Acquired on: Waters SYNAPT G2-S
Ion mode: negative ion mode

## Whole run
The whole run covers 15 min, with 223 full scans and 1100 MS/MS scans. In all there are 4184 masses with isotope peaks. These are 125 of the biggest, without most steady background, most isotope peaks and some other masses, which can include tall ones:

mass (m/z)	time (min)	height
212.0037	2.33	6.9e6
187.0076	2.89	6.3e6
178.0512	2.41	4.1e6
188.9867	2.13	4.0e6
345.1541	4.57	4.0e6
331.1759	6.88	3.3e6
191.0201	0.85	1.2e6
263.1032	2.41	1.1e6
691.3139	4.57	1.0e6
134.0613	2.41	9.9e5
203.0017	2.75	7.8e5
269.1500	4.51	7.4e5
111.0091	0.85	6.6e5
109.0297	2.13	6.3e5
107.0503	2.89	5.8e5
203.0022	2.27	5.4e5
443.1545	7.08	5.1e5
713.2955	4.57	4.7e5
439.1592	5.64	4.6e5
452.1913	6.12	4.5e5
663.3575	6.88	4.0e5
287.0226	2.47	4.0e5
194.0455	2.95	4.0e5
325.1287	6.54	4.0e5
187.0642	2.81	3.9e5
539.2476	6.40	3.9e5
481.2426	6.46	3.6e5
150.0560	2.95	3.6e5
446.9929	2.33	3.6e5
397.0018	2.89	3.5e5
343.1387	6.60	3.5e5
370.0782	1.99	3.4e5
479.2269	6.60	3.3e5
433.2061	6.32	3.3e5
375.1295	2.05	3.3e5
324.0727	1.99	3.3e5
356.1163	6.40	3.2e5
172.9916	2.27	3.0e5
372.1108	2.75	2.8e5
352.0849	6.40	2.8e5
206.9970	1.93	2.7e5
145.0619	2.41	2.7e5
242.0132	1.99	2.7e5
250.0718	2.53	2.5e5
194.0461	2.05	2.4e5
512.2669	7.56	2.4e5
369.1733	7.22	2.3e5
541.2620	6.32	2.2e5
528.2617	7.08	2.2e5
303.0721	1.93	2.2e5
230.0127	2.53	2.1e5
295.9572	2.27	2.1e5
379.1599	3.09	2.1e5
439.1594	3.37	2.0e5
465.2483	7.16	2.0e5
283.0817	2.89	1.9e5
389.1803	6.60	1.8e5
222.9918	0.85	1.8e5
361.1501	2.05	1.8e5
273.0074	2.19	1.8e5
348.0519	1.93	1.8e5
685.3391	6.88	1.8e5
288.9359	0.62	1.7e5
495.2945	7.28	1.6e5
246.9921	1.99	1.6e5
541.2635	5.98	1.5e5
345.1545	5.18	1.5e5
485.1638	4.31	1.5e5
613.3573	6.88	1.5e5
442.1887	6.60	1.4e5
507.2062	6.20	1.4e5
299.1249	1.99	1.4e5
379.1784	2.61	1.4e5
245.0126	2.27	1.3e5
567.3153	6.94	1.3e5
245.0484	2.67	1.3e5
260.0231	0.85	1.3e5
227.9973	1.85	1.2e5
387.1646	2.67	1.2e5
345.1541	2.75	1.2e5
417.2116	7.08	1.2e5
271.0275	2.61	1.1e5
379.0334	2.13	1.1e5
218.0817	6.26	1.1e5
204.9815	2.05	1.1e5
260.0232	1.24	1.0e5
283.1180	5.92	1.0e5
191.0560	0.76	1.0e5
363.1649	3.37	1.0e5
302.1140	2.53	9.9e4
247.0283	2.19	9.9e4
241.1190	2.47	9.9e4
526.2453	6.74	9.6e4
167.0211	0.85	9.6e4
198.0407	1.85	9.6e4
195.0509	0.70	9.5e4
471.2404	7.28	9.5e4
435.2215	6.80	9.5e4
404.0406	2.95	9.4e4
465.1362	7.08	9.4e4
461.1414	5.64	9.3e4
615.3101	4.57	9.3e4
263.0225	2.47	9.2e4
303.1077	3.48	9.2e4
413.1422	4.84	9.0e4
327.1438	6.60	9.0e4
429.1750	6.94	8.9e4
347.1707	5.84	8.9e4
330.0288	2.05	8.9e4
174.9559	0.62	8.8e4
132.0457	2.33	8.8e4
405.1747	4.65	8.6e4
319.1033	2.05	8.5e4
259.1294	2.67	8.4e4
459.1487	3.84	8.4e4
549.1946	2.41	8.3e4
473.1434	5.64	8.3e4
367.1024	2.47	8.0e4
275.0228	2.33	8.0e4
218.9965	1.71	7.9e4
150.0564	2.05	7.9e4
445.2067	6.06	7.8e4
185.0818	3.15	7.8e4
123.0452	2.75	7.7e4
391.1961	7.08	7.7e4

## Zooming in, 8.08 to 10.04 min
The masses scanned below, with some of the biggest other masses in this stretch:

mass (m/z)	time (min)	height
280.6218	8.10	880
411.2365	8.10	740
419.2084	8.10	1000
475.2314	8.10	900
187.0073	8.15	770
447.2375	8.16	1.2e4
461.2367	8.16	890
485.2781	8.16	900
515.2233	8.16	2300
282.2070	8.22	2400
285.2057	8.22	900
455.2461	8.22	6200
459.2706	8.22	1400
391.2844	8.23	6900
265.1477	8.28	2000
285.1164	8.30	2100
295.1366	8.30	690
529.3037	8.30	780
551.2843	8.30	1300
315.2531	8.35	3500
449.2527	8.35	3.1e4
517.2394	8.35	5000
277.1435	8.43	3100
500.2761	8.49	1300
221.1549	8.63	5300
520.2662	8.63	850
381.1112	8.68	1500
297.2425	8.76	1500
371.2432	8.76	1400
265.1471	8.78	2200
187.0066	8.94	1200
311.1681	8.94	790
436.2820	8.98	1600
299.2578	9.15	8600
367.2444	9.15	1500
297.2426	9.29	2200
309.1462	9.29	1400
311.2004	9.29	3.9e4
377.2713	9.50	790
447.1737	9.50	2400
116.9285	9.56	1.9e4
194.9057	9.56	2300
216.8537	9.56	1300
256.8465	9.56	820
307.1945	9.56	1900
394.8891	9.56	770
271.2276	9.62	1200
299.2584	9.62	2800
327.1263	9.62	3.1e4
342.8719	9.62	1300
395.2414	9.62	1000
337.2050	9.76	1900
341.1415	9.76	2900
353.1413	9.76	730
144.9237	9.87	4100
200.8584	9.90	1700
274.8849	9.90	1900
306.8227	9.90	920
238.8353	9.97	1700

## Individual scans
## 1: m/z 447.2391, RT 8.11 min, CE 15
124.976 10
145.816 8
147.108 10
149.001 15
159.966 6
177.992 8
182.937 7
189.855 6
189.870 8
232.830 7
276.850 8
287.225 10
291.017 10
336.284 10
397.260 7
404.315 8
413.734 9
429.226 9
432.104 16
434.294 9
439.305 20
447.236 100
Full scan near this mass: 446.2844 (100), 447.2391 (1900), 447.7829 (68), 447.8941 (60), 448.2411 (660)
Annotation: Tentative composition C25H35O7-. This scan alone may not settle the call.

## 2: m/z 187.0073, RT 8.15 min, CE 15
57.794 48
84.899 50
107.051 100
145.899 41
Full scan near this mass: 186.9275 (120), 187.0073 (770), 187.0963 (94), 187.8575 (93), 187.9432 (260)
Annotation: Ion C7H7O4S-, likely [M-H]- of C7H8O4S; structure open. Some main peaks are unassigned, so the spectrum may be mixed. The spectrum may be mixed.

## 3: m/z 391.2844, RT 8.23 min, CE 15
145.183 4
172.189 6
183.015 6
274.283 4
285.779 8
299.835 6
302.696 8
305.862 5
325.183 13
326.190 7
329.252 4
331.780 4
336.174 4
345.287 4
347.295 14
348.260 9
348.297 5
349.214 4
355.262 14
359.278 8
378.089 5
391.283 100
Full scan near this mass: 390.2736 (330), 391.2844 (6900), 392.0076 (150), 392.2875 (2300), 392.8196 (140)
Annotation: Tentative composition C24H39O4-.

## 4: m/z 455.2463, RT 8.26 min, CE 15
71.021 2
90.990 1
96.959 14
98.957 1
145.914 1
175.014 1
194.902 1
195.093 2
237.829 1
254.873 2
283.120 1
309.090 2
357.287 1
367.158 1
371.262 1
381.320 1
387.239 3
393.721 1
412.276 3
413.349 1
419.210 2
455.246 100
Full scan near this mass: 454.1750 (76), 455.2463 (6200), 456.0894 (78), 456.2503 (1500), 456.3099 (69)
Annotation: Tentative composition C24H39O6S-.

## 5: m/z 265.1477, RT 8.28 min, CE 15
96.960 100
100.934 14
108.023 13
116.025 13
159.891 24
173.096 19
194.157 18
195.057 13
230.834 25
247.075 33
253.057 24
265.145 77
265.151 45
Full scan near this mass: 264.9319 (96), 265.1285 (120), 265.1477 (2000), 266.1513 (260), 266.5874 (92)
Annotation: Tentative composition C12H25O4S-.

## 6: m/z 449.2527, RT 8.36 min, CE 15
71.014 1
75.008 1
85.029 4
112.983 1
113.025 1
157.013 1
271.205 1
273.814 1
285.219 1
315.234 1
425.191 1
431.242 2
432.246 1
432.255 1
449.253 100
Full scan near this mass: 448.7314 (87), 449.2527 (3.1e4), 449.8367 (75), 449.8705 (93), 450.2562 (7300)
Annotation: Tentative composition C25H37O7-.
Annotated peaks: 71.014 C3H3O2- | 75.008 C2H3O3- | 85.029 C4H5O2- | 113.025 C5H5O3- | 157.013 C6H5O5- | 271.205 C19H27O- (loss of C6H10O6) | 315.234 C21H31O2- (loss of C4H6O5) | 431.242 C25H35O6- (loss of H2O) | 449.253 C25H37O7- precursor

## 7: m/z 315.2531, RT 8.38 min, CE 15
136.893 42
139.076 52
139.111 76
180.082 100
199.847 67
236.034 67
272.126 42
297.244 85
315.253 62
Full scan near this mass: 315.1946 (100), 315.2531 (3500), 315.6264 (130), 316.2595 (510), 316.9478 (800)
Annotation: Ion formula C18H35O4-; adduct and structure open. This scan alone may not settle the call. Some main peaks are unassigned, so the spectrum may be mixed.

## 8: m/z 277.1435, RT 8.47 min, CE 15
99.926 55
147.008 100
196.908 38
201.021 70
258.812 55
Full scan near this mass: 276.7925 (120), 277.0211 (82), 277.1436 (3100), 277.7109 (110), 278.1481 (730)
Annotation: Tentative composition C16H21O4-. Some main peaks are unassigned, so the spectrum may be mixed.

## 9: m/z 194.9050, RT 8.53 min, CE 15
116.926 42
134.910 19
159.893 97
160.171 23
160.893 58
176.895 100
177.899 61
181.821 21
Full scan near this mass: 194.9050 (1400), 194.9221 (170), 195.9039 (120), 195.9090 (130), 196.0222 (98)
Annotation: Reads as inorganic or metal-containing ion.

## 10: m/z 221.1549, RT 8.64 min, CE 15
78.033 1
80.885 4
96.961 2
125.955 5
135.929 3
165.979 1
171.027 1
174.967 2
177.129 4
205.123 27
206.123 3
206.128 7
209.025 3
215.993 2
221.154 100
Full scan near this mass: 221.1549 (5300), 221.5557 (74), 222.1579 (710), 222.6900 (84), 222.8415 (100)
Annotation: Ion C14H21O2-, likely [M-H]- of C14H22O2; structure open.
Chance of each structure for C14H22O2 [M-H]-: 2,5-Di-tert-butylhydroquinone, CC(C)(C)c1cc(O)c(C(C)(C)C)cc1O 0.39 | 2,6-Di-tert-butylhydroquinone, CC(C)(C)c1cc(O)cc(C(C)(C)C)c1O 0.19 | 2,4-ditert-butyl-6-hydroxycyclohexa-2,5-dien-1-one, CC(C)(C)C1=CC(C(C)(C)C)C=C(O)C1=O 0.03 | not listed 0.39
Annotated peaks: 177.129 C12H17O- (loss of C2H4O) | 205.123 C13H17O2- (loss of CH4) | 221.154 C14H21O2- precursor

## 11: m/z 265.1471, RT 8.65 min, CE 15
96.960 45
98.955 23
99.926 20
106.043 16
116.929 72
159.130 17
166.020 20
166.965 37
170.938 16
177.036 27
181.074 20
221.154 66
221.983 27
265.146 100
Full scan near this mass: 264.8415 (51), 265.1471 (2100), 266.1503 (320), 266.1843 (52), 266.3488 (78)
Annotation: Tentative composition C12H25O4S-. This scan alone may not settle the call. Some main peaks are unassigned, so the spectrum may be mixed.

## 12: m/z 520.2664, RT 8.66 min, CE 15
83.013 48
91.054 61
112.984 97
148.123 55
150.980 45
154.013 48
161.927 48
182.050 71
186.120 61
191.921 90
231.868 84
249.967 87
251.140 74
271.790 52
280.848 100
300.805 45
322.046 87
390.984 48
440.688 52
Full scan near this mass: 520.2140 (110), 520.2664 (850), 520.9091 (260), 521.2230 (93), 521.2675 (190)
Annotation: Tentative composition C22H44NNaO9P-. Another ion of the same compound would help confirm this. The spectrum may be mixed.

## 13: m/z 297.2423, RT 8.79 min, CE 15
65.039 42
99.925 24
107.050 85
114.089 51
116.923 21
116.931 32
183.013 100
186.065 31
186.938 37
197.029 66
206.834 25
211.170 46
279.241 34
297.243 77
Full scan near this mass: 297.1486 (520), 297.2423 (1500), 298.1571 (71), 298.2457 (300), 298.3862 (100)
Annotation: Tentative composition C18H33O3-. This scan alone may not settle the call. Some main peaks are unassigned, so the spectrum may be mixed.

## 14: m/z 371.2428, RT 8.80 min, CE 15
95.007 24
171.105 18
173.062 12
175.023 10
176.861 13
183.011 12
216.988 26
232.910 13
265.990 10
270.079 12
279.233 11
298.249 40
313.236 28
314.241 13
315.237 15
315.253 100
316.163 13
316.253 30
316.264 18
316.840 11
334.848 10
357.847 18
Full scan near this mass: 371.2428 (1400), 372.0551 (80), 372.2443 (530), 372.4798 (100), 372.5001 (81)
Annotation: Ion formula C20H35O6-; adduct and structure open. This scan alone may not settle the call. Some main peaks are unassigned, so the spectrum may be mixed.

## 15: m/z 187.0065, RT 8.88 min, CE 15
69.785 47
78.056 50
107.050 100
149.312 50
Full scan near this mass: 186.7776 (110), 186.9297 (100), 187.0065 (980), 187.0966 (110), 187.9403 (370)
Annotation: Ion formula C7H7O4S-; adduct and structure open. This scan alone may not settle the call. Some main peaks are unassigned, so the spectrum may be mixed. The spectrum may be mixed.

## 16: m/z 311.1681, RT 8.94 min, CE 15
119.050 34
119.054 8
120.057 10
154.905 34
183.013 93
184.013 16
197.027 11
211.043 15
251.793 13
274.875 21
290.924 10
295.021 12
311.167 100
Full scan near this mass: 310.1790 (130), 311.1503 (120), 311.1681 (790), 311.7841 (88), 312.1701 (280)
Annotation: Ion C17H27O3S-, likely [M-H]- of C17H28O3S; structure open. Likely class: Benzene and substituted derivatives. The spectrum may be mixed.
Chance of each structure for C17H28O3S [M-H]-: C11-LAS, CCCCCCC(CCCC)c1ccc(S(=O)(=O)O)cc1 0.14 | 4-undecan-6-ylbenzenesulfonic acid, CCCCCC(CCCCC)c1ccc(S(=O)(=O)O)cc1 0.06 | 4-undecan-3-ylbenzenesulfonic acid, CCCCCCCCC(CC)c1ccc(S(=O)(=O)O)cc1 0.06 | 4-undecan-4-ylbenzenesulfonic acid, CCCCCCCC(CCC)c1ccc(S(=O)(=O)O)cc1 (in silico) 0.03 | not listed 0.71
Annotated peaks: 119.050 C8H7O- (loss of C9H20O2S) | 119.054 C5H11OS- (loss of C12H16O2) | 183.013 C8H7O3S- (loss of C9H20) | 197.027 C9H9O3S- (loss of C8H18) | 211.043 C10H11O3S- (loss of C7H16) | 311.167 C17H27O3S- precursor

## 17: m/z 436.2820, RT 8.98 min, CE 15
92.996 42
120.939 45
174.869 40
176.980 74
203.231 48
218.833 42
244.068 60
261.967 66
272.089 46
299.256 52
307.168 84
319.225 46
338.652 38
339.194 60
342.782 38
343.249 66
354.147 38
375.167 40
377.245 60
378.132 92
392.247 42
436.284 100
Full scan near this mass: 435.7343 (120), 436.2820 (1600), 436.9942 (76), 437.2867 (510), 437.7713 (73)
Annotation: Ion formula C21H43NO6P-; adduct and structure open. This scan alone may not settle the call. Some main peaks are unassigned, so the spectrum may be mixed.

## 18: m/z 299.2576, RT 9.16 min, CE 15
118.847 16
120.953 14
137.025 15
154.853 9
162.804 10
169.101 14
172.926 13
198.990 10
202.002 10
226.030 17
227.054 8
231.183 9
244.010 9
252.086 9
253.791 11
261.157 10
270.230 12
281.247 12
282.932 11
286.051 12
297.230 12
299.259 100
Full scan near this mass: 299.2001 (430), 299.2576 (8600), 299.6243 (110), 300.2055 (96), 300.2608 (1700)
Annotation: Tentative composition C18H35O3-. This scan alone may not settle the call.

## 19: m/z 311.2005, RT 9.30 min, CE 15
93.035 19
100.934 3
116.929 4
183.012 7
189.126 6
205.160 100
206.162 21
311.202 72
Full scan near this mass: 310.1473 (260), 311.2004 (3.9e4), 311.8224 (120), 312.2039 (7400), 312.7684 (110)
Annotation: Tentative composition C21H27O2-. This scan alone may not settle the call.
Annotated peaks: 93.035 C6H5O- | 205.160 C14H21O- (loss of C7H6O) | 311.202 C21H27O2- precursor

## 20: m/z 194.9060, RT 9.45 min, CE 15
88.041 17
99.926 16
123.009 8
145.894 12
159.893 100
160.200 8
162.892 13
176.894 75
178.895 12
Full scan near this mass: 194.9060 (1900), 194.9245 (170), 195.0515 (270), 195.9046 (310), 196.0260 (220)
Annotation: Reads as inorganic or metal-containing ion. The spectrum may be mixed.

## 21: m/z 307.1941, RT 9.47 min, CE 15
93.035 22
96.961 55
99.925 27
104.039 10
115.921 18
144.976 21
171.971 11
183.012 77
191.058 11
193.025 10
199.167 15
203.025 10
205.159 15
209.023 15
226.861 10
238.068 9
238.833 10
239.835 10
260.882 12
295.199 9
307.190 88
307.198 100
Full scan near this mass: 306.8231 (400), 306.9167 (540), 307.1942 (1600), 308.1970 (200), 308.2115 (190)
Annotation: Tentative composition C18H27O4-. This scan alone may not settle the call. Some main peaks are unassigned, so the spectrum may be mixed. The spectrum may be mixed.

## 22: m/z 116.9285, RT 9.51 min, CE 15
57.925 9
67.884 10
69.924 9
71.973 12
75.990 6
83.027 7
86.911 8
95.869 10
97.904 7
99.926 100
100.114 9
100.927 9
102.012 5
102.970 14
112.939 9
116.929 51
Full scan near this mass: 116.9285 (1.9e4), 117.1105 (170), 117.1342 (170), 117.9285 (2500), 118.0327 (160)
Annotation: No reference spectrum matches. No formula scored well.

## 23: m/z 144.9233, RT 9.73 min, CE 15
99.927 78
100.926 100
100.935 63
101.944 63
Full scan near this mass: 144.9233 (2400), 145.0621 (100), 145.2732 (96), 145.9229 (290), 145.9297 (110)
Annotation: Reads as inorganic or metal-containing ion. This scan alone may not settle the call. The spectrum may be mixed.

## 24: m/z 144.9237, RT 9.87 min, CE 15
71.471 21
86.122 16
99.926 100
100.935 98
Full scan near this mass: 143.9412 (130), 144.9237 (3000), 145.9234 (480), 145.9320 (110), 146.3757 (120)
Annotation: Reads as inorganic or metal-containing ion. This scan alone may not settle the call.

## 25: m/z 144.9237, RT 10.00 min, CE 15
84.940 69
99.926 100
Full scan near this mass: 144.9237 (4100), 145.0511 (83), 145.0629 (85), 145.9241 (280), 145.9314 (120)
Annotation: Reads as inorganic or metal-containing ion. This scan alone may not settle the call.

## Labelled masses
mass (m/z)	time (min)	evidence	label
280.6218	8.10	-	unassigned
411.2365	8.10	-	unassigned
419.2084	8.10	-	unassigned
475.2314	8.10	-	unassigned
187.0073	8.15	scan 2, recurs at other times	probably C7H8O4S [M-H]- (the spectrum may be mixed) (perhaps background, or a peak's tail)
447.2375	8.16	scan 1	tentatively C25H35O7-
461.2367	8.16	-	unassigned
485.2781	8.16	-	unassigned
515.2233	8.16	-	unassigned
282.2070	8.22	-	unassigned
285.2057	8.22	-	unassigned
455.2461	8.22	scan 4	tentatively C24H39O6S-
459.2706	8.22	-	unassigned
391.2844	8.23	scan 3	tentatively C24H39O4-
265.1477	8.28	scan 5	tentatively C12H25O4S-
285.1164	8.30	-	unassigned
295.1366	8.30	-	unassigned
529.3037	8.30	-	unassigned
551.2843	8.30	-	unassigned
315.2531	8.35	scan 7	probably C18H35O4- (the spectrum may be mixed)
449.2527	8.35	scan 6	tentatively C25H37O7-
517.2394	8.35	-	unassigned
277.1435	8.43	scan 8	tentatively C16H21O4- (the spectrum may be mixed)
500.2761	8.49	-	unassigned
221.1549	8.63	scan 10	probably C14H22O2 [M-H]-
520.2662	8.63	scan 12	tentatively C22H44NNaO9P- (the spectrum may be mixed)
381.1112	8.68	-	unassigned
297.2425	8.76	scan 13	tentatively C18H33O3- (the spectrum may be mixed)
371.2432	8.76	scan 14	probably C20H35O6- (the spectrum may be mixed)
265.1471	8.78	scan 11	tentatively C12H25O4S- (the spectrum may be mixed)
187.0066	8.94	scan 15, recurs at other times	probably C7H7O4S- (the spectrum may be mixed) (perhaps background, or a peak's tail)
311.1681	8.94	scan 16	probably C17H28O3S [M-H]- (the spectrum may be mixed)
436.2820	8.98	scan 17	probably C21H43NO6P- (the spectrum may be mixed)
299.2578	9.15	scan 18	tentatively C18H35O3-
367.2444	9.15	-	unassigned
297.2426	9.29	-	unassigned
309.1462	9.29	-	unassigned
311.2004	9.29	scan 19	tentatively C21H27O2-
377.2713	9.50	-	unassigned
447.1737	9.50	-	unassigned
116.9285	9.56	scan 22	unassigned
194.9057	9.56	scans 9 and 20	probably an inorganic or metal-containing ion
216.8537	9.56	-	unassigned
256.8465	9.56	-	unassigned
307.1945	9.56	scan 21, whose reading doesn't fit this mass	unassigned
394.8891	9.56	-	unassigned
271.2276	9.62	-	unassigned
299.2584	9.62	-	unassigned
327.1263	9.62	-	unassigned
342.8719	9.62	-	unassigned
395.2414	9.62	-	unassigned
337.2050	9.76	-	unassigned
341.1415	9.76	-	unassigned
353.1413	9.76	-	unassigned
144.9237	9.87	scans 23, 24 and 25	probably an inorganic or metal-containing ion
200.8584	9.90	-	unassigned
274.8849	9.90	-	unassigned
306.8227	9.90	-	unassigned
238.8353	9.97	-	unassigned